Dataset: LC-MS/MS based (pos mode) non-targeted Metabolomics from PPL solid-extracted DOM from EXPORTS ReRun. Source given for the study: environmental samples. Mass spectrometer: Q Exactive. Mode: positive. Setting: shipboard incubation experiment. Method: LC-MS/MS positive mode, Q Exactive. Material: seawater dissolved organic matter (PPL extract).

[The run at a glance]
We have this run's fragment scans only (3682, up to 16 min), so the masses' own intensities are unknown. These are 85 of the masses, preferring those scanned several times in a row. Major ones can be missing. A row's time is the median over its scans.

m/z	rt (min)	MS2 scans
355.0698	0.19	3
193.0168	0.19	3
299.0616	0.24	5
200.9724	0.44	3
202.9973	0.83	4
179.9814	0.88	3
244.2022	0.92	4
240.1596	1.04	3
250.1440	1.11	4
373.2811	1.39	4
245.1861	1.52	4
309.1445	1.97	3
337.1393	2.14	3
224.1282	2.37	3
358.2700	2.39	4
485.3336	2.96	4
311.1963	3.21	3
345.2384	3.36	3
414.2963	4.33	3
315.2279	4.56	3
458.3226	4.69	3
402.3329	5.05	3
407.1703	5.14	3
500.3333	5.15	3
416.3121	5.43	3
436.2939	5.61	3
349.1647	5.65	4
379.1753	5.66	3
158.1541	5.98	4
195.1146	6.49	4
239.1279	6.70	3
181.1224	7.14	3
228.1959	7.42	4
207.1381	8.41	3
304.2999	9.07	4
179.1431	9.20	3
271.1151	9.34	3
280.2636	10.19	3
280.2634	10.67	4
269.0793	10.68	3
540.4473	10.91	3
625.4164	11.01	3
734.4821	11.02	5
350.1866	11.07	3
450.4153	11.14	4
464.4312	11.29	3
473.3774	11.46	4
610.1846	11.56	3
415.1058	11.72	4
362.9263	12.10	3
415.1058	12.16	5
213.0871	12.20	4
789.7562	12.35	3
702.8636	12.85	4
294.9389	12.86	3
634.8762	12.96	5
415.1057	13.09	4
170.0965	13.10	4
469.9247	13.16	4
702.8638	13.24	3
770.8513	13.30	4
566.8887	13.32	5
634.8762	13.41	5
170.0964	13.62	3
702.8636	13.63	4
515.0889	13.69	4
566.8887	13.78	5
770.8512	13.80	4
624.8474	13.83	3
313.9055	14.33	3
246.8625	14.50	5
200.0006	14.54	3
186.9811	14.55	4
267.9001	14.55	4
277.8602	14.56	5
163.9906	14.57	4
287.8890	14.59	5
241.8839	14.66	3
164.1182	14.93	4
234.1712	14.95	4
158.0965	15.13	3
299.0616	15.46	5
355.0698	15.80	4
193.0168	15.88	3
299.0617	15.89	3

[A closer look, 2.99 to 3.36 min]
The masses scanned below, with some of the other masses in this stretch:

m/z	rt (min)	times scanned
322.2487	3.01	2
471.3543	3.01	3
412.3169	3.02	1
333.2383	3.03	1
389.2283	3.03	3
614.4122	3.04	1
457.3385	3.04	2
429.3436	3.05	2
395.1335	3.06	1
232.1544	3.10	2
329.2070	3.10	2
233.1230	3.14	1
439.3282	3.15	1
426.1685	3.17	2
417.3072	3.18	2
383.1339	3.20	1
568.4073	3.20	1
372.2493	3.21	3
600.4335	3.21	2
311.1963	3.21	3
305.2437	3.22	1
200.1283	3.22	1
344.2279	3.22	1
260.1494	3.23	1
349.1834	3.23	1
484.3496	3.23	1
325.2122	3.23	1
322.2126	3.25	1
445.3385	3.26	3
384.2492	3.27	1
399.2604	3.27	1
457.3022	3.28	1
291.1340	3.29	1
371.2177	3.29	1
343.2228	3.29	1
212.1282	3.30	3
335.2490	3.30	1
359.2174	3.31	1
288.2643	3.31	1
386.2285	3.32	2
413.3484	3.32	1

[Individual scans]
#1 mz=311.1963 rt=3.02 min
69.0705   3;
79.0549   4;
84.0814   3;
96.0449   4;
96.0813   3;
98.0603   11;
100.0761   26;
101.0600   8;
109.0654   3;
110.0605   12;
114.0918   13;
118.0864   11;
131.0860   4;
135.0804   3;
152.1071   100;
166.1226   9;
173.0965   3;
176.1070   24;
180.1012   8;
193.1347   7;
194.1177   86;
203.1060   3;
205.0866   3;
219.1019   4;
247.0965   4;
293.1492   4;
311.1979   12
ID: Tentative composition C16H27N2O4+. Estimated probability 0.52.
Peak formulas, by exact mass:
- 98.0603 = C5H8NO+
- 100.0761 = C5H10NO+
- 101.0600 = C5H9O2+
- 110.0605 = C6H8NO+
- 114.0918 = C6H12NO+ (C10H15NO3 lost)
- 118.0864 = C5H12NO2+ (C11H15NO2 lost)
- 152.1071 = C9H14NO+ (C7H13NO3 lost)
- 166.1226 = C10H16NO+ (C6H11NO3 lost)
- 176.1070 = C11H14NO+ (C5H13NO3 lost)
- 193.1347 = C11H17N2O+ (C5H10O3 lost)
- 194.1177 = C11H16NO2+ (C5H11NO2 lost)
- 311.1979 = precursor

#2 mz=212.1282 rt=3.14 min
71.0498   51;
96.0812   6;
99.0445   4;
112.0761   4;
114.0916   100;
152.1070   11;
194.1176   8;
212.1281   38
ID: The ion is C11H18NO3+. Estimated probability 1.00.
Peak formulas, by exact mass:
- 71.0498 = C4H7O+ (C7H11NO2 lost)
- 96.0812 = C6H10N+ (C5H8O3 lost)
- 112.0761 = C6H10NO+ (C5H8O2 lost)
- 114.0916 = C6H12NO+ (C5H6O2 lost)
- 152.1070 = C9H14NO+ (C2H4O2 lost)
- 194.1176 = C11H16NO2+ (H2O lost)
- 212.1281 = precursor

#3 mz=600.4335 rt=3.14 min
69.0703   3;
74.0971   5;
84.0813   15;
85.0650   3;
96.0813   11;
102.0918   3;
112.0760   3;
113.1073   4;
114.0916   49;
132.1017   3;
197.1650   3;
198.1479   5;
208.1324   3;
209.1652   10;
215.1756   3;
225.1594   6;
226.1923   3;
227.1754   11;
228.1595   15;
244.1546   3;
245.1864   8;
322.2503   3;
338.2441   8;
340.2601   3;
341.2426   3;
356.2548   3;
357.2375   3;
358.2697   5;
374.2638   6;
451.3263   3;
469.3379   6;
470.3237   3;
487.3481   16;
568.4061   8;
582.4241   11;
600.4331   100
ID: Losses from the precursor: H2O to 582.4241. Fragments with one fitting formula: 114.0916 C6H12NO+, 113.1073 C6H13N2+, 112.0760 C6H10NO+, 102.0918 C5H12NO+, 96.0813 C6H10N+, 85.0650 C5H9O+, 84.0813 C5H10N+, 74.0971 C4H12N+, 69.0703 C5H9+.

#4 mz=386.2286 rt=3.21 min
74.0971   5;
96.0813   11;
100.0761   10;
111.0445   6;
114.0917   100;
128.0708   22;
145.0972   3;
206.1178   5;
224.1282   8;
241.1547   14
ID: The ion is C18H32N3O6+. This ion alone may not settle the call. Estimated probability 0.97.
Peak formulas, by exact mass:
- 74.0971 = C4H12N+
- 96.0813 = C6H10N+
- 100.0761 = C5H10NO+
- 111.0445 = C6H7O2+
- 114.0917 = C6H12NO+
- 128.0708 = C6H10NO2+
- 206.1178 = C12H16NO2+ (C6H16N2O4 lost)
- 224.1282 = C12H18NO3+ (C6H14N2O3 lost)
- 241.1547 = C12H21N2O3+ (C6H11NO3 lost)

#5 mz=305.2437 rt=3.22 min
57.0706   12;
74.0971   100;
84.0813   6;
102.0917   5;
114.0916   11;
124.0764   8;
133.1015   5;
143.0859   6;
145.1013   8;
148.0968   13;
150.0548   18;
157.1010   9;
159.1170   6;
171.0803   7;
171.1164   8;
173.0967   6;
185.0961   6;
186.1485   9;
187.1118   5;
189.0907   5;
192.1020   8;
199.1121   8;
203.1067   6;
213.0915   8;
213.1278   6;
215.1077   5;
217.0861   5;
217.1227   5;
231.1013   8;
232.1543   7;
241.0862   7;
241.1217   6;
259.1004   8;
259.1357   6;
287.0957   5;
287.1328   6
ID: Fragments with one fitting formula: 114.0916 C6H12NO+, 84.0813 C5H10N+, 74.0971 C4H12N+. Tentative formulas, best first: C15H33N2O4+, score 0.11.

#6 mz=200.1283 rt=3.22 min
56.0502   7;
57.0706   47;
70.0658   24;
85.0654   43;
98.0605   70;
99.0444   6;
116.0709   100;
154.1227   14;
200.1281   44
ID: Ion C10H18NO3+, likely [M+H]+ of C10H17NO3; structure open. Estimated probability 0.93. Likely class: Carboxylic acids and derivatives.
Peak formulas, by exact mass:
- 56.0502 = C3H6N+ (C7H12O3 lost)
- 57.0706 = C4H9+ (C6H9NO3 lost)
- 70.0658 = C4H8N+ (C6H10O3 lost)
- 85.0654 = C5H9O+ (C5H9NO2 lost)
- 98.0605 = C5H8NO+ (C5H10O2 lost)
- 99.0444 = C5H7O2+ (C5H11NO lost)
- 116.0709 = C5H10NO2+ (C5H8O lost)
- 154.1227 = C9H16NO+ (CH2O2 lost)
- 200.1281 = precursor
Structure candidates for C10H17NO3 [M+H]+, most likely first:
- 1-(3-methylbutanoyl)pyrrolidine-2-carboxylic acid, CC(C)CC(=O)N1CCCC1C(=O)O 0.07
- 1-pentanoylpyrrolidine-2-carboxylic acid, CCCCC(=O)N1CCCC1C(=O)O (in silico) 0.04
- something else 0.89

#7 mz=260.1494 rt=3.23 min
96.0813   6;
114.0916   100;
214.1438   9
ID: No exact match. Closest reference: a known compound, CCCCC(=O)NCCCCCC(=O)O ([M+H]+ 216.1594), shifted by +43.9898 (+CO2). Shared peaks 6, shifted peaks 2. Formula C12H21NO5, [M+H]+. Most simply a carboxyl group added, position undetermined. The scaffold is a hypothesis.
Peak formulas, by exact mass:
- 96.0813 = C6H10N+ (C6H12O5 lost)
- 114.0916 = C6H12NO+ (C6H10O4 lost)

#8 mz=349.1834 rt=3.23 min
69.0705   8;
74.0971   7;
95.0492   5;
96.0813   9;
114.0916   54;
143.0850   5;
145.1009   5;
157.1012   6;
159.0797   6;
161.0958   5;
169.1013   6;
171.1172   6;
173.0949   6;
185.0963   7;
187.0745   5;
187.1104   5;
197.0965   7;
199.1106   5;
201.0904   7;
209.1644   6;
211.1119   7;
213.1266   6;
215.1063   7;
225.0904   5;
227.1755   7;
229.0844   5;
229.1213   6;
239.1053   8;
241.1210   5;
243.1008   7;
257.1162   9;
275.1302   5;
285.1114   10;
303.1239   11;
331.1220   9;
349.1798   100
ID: Fragments with one fitting formula: 171.1172 C13H15+, 169.1013 C13H13+, 114.0916 C6H12NO+, 96.0813 C6H10N+, 95.0492 C6H7O+, 74.0971 C4H12N+, 69.0705 C5H9+.

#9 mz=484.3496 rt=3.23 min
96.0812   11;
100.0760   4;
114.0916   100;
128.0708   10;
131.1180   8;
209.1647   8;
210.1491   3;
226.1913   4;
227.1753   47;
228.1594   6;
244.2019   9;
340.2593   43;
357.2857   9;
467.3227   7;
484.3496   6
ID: Ion C24H46N5O5+, likely [M+H]+ of C24H45N5O5; structure open. Estimated probability 0.93.
Peak formulas, by exact mass:
- 96.0812 = C6H10N+
- 114.0916 = C6H12NO+
- 128.0708 = C6H10NO2+
- 131.1180 = C6H15N2O+
- 209.1647 = C12H21N2O+
- 226.1913 = C12H24N3O+
- 227.1753 = C12H23N2O2+
- 228.1594 = C12H22NO3+
- 244.2019 = C12H26N3O2+
- 484.3496 = precursor
Structure candidates for C24H45N5O5 [M+H]+, most likely first:
- NC(=O)CCCCCNC(=O)CCCCCNC(=O)CCCCCNC(=O)CCCCC(N)=O (in silico) 0.19
- something else 0.81

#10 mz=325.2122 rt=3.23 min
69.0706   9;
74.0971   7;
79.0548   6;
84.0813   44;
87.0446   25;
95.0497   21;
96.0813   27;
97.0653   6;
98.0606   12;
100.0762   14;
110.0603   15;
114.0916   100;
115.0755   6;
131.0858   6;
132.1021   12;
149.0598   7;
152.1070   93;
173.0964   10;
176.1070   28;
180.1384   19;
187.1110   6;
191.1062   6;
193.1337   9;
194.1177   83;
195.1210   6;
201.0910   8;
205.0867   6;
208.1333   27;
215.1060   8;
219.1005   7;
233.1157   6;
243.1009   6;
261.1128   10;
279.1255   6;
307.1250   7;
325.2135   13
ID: Ion C17H29N2O4+, likely [M+H]+ of C17H28N2O4; structure open. Estimated probability 0.92.
Peak formulas, by exact mass:
- 69.0706 = C5H9+
- 74.0971 = C4H12N+
- 79.0548 = C6H7+
- 84.0813 = C5H10N+
- 87.0446 = C4H7O2+
- 95.0497 = C6H7O+
- 96.0813 = C6H10N+
- 97.0653 = C6H9O+
- 98.0606 = C5H8NO+
- 100.0762 = C5H10NO+
- 110.0603 = C6H8NO+
- 114.0916 = C6H12NO+
- 115.0755 = C6H11O2+
- 131.0858 = C10H11+ (C7H18N2O4 lost)
- 132.1021 = C6H14NO2+ (C11H15NO2 lost)
- 149.0598 = C9H9O2+ (C8H20N2O2 lost)
- 152.1070 = C9H14NO+ (C8H15NO3 lost)
- 173.0964 = C12H13O+
- 176.1070 = C11H14NO+ (C6H15NO3 lost)
- 180.1384 = C11H18NO+ (C6H11NO3 lost)
- 193.1337 = C11H17N2O+ (C6H12O3 lost)
- 194.1177 = C11H16NO2+ (C6H13NO2 lost)
- 208.1333 = C12H18NO2+ (C5H11NO2 lost)
- 325.2135 = precursor

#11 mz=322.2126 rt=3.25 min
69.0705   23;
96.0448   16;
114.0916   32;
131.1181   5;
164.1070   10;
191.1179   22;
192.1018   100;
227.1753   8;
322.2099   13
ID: The ion is C17H28N3O3+. Estimated probability 0.98.
Peak formulas, by exact mass:
- 69.0705 = C5H9+
- 96.0448 = C5H6NO+
- 114.0916 = C6H12NO+
- 131.1181 = C6H15N2O+ (C11H13NO2 lost)
- 164.1070 = C10H14NO+ (C7H14N2O2 lost)
- 191.1179 = C11H15N2O+ (C6H13NO2 lost)
- 192.1018 = C11H14NO2+ (C6H14N2O lost)
- 227.1753 = C12H23N2O2+ (C5H5NO lost)
- 322.2099 = precursor

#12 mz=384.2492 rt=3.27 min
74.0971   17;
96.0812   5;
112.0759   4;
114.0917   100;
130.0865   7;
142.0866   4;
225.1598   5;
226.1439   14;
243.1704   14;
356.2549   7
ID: Tentative composition C19H34N3O5+. Estimated probability 0.84.
Peak formulas, by exact mass:
- 74.0971 = C4H12N+
- 96.0812 = C6H10N+
- 114.0917 = C6H12NO+
- 130.0865 = C6H12NO2+
- 142.0866 = C7H12NO2+
- 225.1598 = C12H21N2O2+ (C7H13NO3 lost)
- 226.1439 = C12H20NO3+ (C7H14N2O2 lost)
- 243.1704 = C12H23N2O3+ (C7H11NO2 lost)
- 356.2549 = C18H34N3O4+ (CO lost)

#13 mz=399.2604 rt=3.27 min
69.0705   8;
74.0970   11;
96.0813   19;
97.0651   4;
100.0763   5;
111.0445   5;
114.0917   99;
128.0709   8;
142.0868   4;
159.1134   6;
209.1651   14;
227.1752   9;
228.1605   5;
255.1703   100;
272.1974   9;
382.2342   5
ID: The ion is C19H35N4O5+. Estimated probability 0.93.
Peak formulas, by exact mass:
- 69.0705 = C5H9+
- 74.0970 = C4H12N+
- 96.0813 = C6H10N+
- 100.0763 = C5H10NO+
- 111.0445 = C6H7O2+
- 114.0917 = C6H12NO+
- 128.0709 = C6H10NO2+
- 142.0868 = C7H12NO2+
- 159.1134 = C7H15N2O2+
- 209.1651 = C12H21N2O+ (C7H14N2O4 lost)
- 227.1752 = C12H23N2O2+ (C7H12N2O3 lost)
- 228.1605 = C12H22NO3+ (C7H13N3O2 lost)
- 255.1703 = C13H23N2O3+ (C6H12N2O2 lost)
- 272.1974 = C13H26N3O3+ (C6H9NO2 lost)
- 382.2342 = C19H32N3O5+ (NH3 lost)

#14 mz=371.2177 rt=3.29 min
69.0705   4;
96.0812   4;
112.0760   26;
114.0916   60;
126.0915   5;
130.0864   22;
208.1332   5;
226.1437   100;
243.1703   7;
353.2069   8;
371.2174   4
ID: The ion is C18H31N2O6+. Estimated probability 0.99.
Peak formulas, by exact mass:
- 69.0705 = C5H9+
- 96.0812 = C6H10N+
- 112.0760 = C6H10NO+
- 114.0916 = C6H12NO+
- 126.0915 = C7H12NO+
- 130.0864 = C6H12NO2+
- 208.1332 = C12H18NO2+ (C6H13NO4 lost)
- 226.1437 = C12H20NO3+ (C6H11NO3 lost)
- 243.1703 = C12H23N2O3+ (C6H8O3 lost)
- 371.2174 = precursor

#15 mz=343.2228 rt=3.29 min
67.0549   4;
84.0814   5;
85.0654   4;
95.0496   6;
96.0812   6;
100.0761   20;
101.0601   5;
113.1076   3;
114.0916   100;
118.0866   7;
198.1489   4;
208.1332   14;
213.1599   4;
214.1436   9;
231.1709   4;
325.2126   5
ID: Ion C17H31N2O5+, likely [M+H]+ of C17H30N2O5; structure open. Estimated probability 0.97. Likely class: Fatty Acyls.
Peak formulas, by exact mass:
- 67.0549 = C5H7+
- 84.0814 = C5H10N+
- 85.0654 = C5H9O+
- 95.0496 = C6H7O+
- 96.0812 = C6H10N+
- 100.0761 = C5H10NO+
- 101.0601 = C5H9O2+
- 114.0916 = C6H12NO+
- 118.0866 = C5H12NO2+
- 198.1489 = C11H20NO2+ (C6H11NO3 lost)
- 208.1332 = C12H18NO2+ (C5H13NO3 lost)
- 214.1436 = C11H20NO3+ (C6H11NO2 lost)
- 325.2126 = C17H29N2O4+ (H2O lost)

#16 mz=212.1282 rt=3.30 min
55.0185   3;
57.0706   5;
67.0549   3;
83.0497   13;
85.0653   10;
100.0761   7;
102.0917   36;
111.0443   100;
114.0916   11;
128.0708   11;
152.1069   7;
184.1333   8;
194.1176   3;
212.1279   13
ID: The ion is C11H18NO3+. Estimated probability 0.99.
Peak formulas, by exact mass:
- 57.0706 = C4H9+ (C7H9NO3 lost)
- 83.0497 = C5H7O+ (C6H11NO2 lost)
- 85.0653 = C5H9O+ (C6H9NO2 lost)
- 100.0761 = C5H10NO+ (C6H8O2 lost)
- 102.0917 = C5H12NO+ (C6H6O2 lost)
- 111.0443 = C6H7O2+ (C5H11NO lost)
- 114.0916 = C6H12NO+ (C5H6O2 lost)
- 128.0708 = C6H10NO2+ (C5H8O lost)
- 152.1069 = C9H14NO+ (C2H4O2 lost)
- 184.1333 = C10H18NO2+ (CO lost)
- 212.1279 = precursor

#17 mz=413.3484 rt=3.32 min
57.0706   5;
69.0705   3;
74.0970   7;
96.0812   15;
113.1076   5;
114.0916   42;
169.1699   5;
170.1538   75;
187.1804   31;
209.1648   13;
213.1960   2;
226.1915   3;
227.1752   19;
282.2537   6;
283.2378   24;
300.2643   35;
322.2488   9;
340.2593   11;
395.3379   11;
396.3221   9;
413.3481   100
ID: Ion C22H45N4O3+, likely [M+H]+ of C22H44N4O3; structure open. Estimated probability 0.99.
Peak formulas, by exact mass:
- 57.0706 = C4H9+
- 69.0705 = C5H9+
- 74.0970 = C4H12N+
- 96.0812 = C6H10N+
- 113.1076 = C6H13N2+
- 114.0916 = C6H12NO+
- 169.1699 = C10H21N2+
- 170.1538 = C10H20NO+
- 187.1804 = C10H23N2O+
- 209.1648 = C12H21N2O+
- 227.1752 = C12H23N2O2+ (C10H22N2O lost)
- 413.3481 = precursor
Structure candidates for C22H44N4O3 [M+H]+, most likely first:
- CCCCNC(=O)CCCCCNC(=O)CCCCCNC(=O)CCCCCN (in silico) 0.11
- something else 0.89

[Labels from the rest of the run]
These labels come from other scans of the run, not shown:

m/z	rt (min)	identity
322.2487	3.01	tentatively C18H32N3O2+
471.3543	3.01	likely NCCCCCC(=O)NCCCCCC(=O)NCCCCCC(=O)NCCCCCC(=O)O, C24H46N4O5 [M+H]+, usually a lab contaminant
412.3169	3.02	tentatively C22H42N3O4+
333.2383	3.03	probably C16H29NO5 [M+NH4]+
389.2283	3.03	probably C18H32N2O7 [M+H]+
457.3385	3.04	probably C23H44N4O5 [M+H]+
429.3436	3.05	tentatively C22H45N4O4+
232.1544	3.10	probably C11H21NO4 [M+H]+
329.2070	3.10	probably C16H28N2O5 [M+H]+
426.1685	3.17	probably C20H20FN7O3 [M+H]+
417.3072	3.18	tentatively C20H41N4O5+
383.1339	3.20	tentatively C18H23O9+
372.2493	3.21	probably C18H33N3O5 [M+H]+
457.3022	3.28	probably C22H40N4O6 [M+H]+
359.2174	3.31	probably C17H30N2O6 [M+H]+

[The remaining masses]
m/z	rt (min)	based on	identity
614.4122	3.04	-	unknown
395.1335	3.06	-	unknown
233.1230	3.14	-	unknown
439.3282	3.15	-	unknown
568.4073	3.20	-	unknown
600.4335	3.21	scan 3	unknown
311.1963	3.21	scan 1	tentatively C16H27N2O4+
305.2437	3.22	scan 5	unknown
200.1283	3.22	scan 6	probably C10H17NO3 [M+H]+
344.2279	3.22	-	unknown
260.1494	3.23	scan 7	probably C12H21NO5 [M+H]+
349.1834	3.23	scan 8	unknown
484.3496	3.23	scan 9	probably C24H45N5O5 [M+H]+
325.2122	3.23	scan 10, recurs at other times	probably C17H28N2O4 [M+H]+ (perhaps background, or a peak's tail)
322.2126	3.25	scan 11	C17H28N3O3+
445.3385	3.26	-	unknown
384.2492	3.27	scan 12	tentatively C19H34N3O5+
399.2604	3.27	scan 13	C19H35N4O5+
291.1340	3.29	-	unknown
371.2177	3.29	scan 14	C18H31N2O6+
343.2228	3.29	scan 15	probably C17H30N2O5 [M+H]+
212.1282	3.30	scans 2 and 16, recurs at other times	C11H18NO3+ (perhaps background, or a peak's tail)
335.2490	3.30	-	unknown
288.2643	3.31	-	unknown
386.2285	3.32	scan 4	probably C18H32N3O6+
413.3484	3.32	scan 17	probably C22H44N4O3 [M+H]+